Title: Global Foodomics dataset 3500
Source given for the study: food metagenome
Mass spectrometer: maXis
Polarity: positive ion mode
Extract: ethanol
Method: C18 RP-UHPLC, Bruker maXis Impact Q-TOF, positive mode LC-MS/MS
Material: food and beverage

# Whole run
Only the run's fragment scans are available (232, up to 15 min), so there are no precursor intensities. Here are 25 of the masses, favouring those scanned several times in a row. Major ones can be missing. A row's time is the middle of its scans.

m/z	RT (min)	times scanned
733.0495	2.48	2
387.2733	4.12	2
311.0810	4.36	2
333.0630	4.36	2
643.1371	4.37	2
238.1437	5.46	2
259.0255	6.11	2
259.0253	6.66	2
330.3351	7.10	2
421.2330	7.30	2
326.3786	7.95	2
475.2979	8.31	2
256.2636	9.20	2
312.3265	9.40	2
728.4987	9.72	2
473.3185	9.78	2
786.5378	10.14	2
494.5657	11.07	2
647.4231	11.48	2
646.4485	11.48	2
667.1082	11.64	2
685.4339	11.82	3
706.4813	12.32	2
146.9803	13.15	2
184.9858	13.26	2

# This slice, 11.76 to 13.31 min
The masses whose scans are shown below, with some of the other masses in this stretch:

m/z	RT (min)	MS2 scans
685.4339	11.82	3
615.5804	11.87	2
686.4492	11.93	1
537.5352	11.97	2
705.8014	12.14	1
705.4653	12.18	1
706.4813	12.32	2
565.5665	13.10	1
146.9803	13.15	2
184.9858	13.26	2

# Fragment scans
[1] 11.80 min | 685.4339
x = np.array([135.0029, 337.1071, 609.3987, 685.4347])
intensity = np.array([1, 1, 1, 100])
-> Tentative composition C42H63NaO4P+. This ion alone may not settle the call.

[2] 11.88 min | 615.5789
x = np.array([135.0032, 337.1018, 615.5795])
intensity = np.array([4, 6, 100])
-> Tentative composition C38H76N2NaO2+. A better scan would help confirm this.

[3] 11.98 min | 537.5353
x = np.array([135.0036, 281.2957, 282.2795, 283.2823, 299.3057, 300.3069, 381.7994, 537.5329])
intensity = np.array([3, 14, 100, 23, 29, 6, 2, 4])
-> Tentatively N-[2-(hexadecanoylamino)ethyl]hexadecanamide, CCCCCCCCCCCCCCCC(=O)NCCNC(=O)CCCCCCCCCCCCCCC or a related isomer (C34H68N2O2, [M+H]+). Class: Fatty Acyls.
Peak formulas, by exact mass:
m/z 281.2957 C18H37N2+
m/z 282.2795 C18H36NO+
m/z 299.3057 C18H39N2O+
m/z 537.5329 precursor

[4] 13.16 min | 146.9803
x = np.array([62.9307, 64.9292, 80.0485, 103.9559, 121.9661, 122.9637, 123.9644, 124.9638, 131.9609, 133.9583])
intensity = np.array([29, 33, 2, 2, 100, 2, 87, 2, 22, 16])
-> Likely inorganic or metal-containing ion.

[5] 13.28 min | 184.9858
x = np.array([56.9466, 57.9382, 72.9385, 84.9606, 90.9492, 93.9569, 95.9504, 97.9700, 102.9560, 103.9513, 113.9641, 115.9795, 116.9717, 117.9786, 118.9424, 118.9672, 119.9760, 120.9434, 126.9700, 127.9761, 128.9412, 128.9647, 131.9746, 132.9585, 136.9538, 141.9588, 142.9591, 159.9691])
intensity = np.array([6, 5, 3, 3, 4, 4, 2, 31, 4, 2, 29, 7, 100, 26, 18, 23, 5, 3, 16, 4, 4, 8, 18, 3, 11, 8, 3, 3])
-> Likely inorganic or metal-containing ion.

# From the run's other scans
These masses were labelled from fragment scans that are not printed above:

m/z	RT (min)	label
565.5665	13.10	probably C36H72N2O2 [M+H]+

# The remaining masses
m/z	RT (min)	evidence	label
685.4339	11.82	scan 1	tentatively C42H63NaO4P+
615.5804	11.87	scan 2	tentatively C38H76N2NaO2+
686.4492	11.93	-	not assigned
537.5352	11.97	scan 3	tentatively N-[2-(hexadecanoylamino)ethyl]hexadecanamide or an isomer, C34H68N2O2 [M+H]+, usually a lab contaminant
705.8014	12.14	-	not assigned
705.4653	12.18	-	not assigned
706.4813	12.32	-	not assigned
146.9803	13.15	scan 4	probably an inorganic or metal-containing ion
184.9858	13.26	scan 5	probably an inorganic or metal-containing ion